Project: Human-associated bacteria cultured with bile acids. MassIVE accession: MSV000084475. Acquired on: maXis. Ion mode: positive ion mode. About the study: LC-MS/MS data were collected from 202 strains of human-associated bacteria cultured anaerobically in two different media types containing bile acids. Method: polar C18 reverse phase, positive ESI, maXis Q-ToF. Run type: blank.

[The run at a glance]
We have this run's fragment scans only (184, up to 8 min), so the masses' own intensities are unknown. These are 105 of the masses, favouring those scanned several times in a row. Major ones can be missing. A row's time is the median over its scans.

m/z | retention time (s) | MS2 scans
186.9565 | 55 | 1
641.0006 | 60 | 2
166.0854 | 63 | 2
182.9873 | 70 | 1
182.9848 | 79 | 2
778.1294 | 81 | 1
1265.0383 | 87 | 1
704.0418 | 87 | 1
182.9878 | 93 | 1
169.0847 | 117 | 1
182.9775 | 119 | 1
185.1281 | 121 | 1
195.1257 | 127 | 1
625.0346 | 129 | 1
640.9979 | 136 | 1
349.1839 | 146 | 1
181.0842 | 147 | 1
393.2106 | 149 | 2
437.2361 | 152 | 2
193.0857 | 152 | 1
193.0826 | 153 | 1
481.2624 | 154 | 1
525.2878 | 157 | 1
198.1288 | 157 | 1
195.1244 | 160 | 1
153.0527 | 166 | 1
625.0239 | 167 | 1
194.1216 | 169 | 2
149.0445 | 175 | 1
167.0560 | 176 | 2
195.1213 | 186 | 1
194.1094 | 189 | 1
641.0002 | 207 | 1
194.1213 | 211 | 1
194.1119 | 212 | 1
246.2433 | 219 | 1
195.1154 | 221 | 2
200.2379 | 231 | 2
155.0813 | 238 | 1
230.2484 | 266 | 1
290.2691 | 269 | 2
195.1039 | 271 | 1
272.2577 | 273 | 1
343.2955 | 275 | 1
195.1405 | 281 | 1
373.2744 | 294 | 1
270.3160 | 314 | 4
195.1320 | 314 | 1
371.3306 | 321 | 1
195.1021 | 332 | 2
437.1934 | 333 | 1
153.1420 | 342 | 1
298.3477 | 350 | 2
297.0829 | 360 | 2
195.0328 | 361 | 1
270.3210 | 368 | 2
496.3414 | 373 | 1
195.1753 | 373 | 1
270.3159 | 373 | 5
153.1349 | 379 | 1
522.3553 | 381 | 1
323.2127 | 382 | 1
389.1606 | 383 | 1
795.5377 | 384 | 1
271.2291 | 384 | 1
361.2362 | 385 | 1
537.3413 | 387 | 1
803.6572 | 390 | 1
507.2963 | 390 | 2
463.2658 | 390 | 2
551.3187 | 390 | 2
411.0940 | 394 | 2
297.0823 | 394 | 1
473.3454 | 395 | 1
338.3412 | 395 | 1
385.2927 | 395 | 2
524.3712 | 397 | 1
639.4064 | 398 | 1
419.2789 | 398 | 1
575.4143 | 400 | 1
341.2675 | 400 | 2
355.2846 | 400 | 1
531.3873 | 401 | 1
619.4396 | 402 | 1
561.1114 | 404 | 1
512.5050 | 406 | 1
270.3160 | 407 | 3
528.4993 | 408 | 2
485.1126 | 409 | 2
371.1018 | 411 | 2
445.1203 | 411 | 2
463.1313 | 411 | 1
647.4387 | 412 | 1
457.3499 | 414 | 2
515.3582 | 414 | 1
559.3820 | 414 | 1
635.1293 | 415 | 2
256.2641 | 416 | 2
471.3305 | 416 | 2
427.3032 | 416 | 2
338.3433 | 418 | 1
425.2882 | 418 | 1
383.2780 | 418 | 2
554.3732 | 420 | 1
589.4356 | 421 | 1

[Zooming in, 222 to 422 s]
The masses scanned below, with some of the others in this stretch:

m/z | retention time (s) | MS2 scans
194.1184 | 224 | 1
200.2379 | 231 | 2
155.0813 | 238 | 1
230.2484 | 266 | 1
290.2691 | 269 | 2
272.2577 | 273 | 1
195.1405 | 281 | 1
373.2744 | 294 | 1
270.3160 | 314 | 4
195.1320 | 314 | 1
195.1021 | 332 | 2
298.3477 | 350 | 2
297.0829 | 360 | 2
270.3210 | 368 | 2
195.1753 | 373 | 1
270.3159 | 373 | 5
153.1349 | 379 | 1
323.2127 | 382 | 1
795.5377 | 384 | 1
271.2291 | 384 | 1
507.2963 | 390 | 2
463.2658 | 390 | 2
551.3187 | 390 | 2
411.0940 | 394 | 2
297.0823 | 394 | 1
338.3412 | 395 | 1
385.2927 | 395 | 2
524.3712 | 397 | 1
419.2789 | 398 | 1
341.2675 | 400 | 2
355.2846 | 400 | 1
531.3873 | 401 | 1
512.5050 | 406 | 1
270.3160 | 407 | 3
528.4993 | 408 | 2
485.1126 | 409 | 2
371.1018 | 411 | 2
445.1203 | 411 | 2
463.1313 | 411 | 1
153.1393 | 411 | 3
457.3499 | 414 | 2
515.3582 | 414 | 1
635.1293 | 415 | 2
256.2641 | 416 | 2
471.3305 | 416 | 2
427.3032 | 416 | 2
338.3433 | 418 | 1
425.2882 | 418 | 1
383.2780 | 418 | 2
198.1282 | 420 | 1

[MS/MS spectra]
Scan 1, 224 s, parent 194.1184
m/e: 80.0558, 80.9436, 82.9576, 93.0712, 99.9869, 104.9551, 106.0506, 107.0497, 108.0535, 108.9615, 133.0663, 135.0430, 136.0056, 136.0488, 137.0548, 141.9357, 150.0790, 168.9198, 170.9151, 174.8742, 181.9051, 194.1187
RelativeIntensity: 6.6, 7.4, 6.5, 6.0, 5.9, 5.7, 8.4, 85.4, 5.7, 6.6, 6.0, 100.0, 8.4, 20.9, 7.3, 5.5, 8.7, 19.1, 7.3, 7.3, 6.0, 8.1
Best ion formula, uncertain: C11H16NO2+. This scan alone may not settle the call.

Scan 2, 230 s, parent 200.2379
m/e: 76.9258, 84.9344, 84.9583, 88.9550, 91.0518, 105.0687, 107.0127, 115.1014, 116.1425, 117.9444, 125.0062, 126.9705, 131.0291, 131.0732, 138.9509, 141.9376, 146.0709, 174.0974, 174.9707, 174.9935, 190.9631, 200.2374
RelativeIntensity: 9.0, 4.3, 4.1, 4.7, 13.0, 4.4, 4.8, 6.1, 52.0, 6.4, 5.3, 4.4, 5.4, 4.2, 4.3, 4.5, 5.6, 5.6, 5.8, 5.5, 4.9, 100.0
Best ion formula, uncertain: C13H30N+.

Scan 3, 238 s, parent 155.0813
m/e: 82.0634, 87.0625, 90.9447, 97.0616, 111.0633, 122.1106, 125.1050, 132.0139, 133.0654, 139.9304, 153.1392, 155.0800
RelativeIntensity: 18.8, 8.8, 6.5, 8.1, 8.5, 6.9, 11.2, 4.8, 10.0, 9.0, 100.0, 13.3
Best ion formula, uncertain: C7H11N2O2+. Much of the strong signal is not assigned to this ion.

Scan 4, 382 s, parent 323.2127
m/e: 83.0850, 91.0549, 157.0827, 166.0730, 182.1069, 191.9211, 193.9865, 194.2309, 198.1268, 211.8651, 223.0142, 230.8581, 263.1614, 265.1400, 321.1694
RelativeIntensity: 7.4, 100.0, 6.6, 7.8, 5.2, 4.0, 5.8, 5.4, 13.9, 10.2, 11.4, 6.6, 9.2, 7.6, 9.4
Likely 3-Cyclohexyl-1,1-dibenzylurea, O=C(NC1CCCCC1)N(Cc1ccccc1)Cc1ccccc1 (C21H26N2O, [M+H]+).
Ranked candidates for C21H26N2O [M+H]+: 3-Cyclohexyl-1,1-dibenzylurea, O=C(NC1CCCCC1)N(Cc1ccccc1)Cc1ccccc1, p=0.72; CCC(=O)N(c1ccccc1)C1CCN(Cc2ccccc2)CC1, p=0.05; other, p=0.23
Assigned peaks: 83.0850 C6H11+; 91.0549 C7H7+ benzyl/tropylium; 198.1268 C14H16N+ from *N(Cc1ccccc1)Cc1ccccc1

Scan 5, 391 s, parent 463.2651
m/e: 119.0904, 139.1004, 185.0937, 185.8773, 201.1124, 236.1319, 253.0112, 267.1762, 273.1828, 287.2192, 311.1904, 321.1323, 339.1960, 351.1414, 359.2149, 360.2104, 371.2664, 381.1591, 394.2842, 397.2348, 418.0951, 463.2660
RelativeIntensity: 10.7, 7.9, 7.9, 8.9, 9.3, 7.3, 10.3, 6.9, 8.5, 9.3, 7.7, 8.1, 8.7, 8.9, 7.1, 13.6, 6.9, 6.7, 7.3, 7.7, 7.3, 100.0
Best ion formula, uncertain: C24H40NaO7+. This scan alone may not settle the call.

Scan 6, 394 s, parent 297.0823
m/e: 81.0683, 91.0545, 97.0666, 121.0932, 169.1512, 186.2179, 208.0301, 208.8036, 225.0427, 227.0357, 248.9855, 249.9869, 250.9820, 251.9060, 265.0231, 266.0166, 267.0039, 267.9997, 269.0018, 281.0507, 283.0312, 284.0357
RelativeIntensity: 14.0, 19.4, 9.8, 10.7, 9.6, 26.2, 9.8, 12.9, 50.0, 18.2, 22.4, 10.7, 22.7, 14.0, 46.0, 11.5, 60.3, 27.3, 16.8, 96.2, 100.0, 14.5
Reads as siloxane background ion.

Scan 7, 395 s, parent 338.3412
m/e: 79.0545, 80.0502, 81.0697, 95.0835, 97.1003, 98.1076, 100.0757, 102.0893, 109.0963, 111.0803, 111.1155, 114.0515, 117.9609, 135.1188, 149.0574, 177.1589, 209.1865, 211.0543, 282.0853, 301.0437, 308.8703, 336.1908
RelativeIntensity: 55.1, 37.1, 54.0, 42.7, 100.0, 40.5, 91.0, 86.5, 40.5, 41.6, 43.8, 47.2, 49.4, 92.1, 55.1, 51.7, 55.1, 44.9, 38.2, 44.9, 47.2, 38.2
C22H44NO+; most likely C22H43NO as [M+H]+. No structure assigned. Much of the strong signal is not assigned to this ion.

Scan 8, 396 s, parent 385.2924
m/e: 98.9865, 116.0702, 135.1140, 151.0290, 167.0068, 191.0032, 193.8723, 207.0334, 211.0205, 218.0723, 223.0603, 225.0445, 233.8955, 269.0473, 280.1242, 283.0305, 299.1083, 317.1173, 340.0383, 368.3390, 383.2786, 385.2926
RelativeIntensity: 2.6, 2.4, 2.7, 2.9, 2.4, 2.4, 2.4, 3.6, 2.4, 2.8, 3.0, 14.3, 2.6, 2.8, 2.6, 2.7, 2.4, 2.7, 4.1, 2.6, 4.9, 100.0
Reads as siloxane background ion. This scan alone may not settle the call.

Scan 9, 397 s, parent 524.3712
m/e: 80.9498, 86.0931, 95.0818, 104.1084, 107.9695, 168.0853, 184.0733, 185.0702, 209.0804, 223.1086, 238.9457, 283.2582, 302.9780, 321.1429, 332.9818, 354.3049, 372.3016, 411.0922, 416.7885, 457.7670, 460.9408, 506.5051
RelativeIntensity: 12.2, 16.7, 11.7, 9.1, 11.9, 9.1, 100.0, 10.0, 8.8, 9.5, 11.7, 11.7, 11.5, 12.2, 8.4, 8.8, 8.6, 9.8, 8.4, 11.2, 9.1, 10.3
Fragments are those of a lysophosphatidylcholine. Mass fits LPC 18:0, C26H54NO7P, as [M+H]+.
Assigned peaks: 184.0733 C5H15NO4P+; 209.0804 C11H13O4+; 223.1086 C9H20O4P+

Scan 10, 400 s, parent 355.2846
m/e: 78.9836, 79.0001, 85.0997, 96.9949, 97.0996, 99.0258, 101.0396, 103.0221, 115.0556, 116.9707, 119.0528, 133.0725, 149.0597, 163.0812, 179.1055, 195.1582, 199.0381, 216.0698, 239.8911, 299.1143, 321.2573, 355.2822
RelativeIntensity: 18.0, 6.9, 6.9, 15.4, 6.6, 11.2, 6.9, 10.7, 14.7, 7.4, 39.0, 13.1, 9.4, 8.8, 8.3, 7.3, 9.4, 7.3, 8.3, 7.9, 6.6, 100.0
Best ion formula, uncertain: C21H39O4+. This scan alone may not settle the call.

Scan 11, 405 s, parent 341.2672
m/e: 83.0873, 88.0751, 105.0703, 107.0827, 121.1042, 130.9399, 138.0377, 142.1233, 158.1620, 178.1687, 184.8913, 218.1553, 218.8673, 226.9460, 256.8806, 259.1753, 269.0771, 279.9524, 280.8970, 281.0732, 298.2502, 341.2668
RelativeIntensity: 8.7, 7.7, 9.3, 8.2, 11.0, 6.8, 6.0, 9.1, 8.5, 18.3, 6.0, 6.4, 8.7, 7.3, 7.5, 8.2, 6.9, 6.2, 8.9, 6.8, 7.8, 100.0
Best ion formula, uncertain: C20H37O4+. This scan alone may not settle the call.

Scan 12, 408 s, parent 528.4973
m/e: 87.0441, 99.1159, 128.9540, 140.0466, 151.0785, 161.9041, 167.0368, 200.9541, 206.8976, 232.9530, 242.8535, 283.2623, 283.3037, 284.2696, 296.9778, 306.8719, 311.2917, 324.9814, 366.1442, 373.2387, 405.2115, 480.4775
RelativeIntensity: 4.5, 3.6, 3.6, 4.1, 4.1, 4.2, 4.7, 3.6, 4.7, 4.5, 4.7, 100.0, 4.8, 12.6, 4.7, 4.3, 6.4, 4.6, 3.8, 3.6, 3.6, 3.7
Best ion formula, uncertain: C32H66NO4+. This scan alone may not settle the call.
Ranked candidates for C32H62O4 [M+NH4]+: ethyl 12-dodecanoyloxyoctadecanoate, CCCCCCCCCCCC(=O)OC(CCCCCC)CCCCCCCCCCC(=O)OCC, p=0.06; diundecan-6-yl decanedioate, CCCCCC(CCCCC)OC(=O)CCCCCCCCC(=O)OC(CCCCC)CCCCC, p=0.05; 5-dodecanoyloxyoctan-4-yl dodecanoate, CCCCCCCCCCCC(=O)OC(CCC)C(CCC)OC(=O)CCCCCCCCCCC, p=0.05; 4-tetradecanoyloxybutyl tetradecanoate, CCCCCCCCCCCCCC(=O)OCCCCOC(=O)CCCCCCCCCCCCC, p=0.03; 1-dodecanoyloxyoctyl dodecanoate, CCCCCCCCCCCC(=O)OC(CCCCCCC)OC(=O)CCCCCCCCCCC, p=0.03; other, p=0.78
Assigned peaks: 87.0441 C4H7O2+; 283.2623 C18H35O2+

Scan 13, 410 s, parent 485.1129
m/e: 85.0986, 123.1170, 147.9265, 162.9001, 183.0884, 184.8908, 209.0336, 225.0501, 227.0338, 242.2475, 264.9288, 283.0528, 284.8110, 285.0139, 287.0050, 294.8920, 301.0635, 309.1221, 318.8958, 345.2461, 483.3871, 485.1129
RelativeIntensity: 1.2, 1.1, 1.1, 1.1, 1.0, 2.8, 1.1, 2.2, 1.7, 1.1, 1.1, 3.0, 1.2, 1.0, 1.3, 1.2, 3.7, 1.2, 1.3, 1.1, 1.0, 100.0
The ion is C23H21F3N2NaO3S+. This ion alone may not settle the call.
Assigned peaks: 123.1170 C9H15+; 183.0884 C10H12N2Na+; 485.1129 precursor

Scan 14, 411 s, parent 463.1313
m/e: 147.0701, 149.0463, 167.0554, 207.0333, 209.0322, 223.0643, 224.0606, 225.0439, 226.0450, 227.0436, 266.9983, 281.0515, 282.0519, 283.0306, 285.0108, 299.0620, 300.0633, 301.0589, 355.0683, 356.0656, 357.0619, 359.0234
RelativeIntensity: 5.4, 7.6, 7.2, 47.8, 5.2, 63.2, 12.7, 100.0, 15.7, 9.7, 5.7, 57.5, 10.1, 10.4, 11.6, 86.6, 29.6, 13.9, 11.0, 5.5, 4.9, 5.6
Formula: undetermined. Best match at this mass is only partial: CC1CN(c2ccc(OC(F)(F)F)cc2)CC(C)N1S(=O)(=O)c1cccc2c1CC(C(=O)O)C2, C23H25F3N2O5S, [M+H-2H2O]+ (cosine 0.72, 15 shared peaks).

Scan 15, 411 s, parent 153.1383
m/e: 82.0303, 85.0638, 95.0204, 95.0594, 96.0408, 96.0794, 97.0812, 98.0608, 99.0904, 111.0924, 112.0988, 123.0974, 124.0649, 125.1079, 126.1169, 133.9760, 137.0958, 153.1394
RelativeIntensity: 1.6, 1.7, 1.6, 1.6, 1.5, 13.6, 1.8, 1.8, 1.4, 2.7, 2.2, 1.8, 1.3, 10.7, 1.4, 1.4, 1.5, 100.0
The ion is C9H17N2+. This scan alone may not settle the call.

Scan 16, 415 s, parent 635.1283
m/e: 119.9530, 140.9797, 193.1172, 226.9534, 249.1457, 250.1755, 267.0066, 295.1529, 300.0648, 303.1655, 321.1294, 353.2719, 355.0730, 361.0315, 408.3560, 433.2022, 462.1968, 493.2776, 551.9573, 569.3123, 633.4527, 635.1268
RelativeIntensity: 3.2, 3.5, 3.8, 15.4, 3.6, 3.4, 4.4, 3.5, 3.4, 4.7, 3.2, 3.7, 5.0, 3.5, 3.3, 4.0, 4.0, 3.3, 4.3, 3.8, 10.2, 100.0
Reads as inorganic or metal-containing ion. This scan alone may not settle the call.

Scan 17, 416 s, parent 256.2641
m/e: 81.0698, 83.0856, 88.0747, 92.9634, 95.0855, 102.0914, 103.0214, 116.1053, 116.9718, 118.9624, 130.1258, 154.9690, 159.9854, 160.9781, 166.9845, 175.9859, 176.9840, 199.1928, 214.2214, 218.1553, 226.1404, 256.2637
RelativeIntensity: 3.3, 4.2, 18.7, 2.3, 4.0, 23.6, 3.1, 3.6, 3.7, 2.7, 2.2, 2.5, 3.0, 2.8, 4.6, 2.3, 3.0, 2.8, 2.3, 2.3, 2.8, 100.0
C16H34NO+; most likely C16H33NO as [M+H]+. No structure assigned.
Ranked candidates for C16H33NO [M+H]+: Palmitamide, CCCCCCCCCCCCCCCC(N)=O, p=0.07; N-methylpentadecanamide, CCCCCCCCCCCCCCC(=O)NC, p=0.04; other, p=0.89
Assigned peaks: 81.0698 C6H9+; 83.0856 C6H11+; 88.0747 C4H10NO+; 95.0855 C7H11+; 102.0914 C5H12NO+; 256.2637 precursor

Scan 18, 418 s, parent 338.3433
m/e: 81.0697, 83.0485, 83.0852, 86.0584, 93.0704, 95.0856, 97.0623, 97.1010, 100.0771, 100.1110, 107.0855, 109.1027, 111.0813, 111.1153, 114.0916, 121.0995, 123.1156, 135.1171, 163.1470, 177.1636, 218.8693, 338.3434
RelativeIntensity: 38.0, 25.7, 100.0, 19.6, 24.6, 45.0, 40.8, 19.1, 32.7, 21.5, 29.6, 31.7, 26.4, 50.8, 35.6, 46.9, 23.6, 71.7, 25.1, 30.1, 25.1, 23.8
Best ion formula, uncertain: C22H44NO+.
Assigned peaks: 81.0697 C6H9+; 83.0485 C5H7O+; 83.0852 C6H11+; 93.0704 C7H9+; 95.0856 C7H11+; 97.1010 C7H13+; 107.0855 C8H11+; 111.0813 C7H11O+; 114.0916 C6H12NO+; 135.1171 C10H15+; 177.1636 C13H21+; 338.3434 precursor

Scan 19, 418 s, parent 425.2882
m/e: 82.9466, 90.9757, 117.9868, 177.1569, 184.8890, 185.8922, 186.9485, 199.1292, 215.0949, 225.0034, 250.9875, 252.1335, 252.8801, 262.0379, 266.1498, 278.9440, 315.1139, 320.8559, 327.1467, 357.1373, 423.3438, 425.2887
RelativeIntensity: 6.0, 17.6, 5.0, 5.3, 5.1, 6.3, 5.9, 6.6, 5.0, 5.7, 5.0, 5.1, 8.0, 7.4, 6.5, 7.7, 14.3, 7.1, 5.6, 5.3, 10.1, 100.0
Best ion formula, uncertain: C22H42NaO6+. This scan alone may not settle the call.

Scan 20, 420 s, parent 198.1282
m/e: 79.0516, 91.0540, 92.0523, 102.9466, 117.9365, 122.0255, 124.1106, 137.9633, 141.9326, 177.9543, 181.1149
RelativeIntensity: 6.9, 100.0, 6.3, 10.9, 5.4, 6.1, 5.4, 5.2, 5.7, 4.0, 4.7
The ion is C14H16N+.
Assigned peaks: 91.0540 C7H7+

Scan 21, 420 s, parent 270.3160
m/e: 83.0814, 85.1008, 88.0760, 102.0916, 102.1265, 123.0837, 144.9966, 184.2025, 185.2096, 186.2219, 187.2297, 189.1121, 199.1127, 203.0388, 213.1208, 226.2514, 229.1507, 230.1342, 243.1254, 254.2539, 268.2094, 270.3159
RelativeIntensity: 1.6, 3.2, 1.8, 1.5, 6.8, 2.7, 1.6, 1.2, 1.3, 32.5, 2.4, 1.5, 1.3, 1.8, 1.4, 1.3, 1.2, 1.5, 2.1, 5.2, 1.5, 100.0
The ion is C18H40N+. This scan alone may not settle the call.
Assigned peaks: 85.1008 C6H13+; 186.2219 C12H28N+ (C6H12 lost); 270.3159 precursor

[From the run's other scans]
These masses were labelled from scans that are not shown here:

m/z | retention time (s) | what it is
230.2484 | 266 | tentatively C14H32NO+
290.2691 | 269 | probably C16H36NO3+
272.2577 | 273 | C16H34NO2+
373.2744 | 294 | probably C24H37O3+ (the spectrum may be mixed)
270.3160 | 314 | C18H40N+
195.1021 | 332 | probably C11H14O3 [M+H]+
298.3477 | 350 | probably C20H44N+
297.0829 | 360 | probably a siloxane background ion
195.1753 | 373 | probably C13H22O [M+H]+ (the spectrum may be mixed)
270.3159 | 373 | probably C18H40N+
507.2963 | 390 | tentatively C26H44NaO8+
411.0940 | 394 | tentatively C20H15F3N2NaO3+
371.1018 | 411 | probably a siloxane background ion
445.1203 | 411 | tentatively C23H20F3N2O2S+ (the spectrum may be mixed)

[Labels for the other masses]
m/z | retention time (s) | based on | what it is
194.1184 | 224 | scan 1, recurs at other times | tentatively C11H16NO2+ (perhaps background, or a peak's tail)
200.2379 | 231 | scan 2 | tentatively C13H30N+
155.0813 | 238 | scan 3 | tentatively C7H11N2O2+ (the spectrum may be mixed)
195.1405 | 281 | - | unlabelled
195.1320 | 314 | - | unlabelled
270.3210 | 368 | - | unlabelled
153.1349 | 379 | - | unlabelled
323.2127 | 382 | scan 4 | likely 3-Cyclohexyl-1,1-dibenzylurea, C21H26N2O [M+H]+
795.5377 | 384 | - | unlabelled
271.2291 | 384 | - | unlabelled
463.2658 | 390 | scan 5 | tentatively C24H40NaO7+
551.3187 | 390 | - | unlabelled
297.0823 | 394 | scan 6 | probably a siloxane background ion
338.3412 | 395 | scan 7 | probably C22H43NO [M+H]+ (the spectrum may be mixed)
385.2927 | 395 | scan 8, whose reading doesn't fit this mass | unlabelled
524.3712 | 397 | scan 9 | LPC 18:0, C26H54NO7P [M+H]+
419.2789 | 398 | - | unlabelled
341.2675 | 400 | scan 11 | tentatively C20H37O4+
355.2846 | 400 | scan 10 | tentatively C21H39O4+
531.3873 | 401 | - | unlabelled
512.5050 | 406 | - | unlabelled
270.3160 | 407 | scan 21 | probably C18H40N+
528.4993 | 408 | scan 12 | tentatively C32H66NO4+
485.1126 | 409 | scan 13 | probably C23H21F3N2NaO3S+
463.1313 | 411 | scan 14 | unlabelled
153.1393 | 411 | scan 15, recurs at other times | probably C9H17N2+ (perhaps background, or a peak's tail)
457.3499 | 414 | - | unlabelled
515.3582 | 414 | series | likely an ethoxylated polymer, one of a series 44.026 Da apart in neutral mass
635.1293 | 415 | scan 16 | probably an inorganic or metal-containing ion
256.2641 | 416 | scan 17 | probably C16H33NO [M+H]+
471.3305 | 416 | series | likely an ethoxylated polymer, one of a series 44.026 Da apart in neutral mass
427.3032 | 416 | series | likely an ethoxylated polymer, one of a series 44.026 Da apart in neutral mass
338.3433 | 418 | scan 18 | tentatively C22H44NO+
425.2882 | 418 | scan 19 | tentatively C22H42NaO6+
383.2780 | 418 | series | likely an ethoxylated polymer, one of a series 44.026 Da apart in neutral mass
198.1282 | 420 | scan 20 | C14H16N+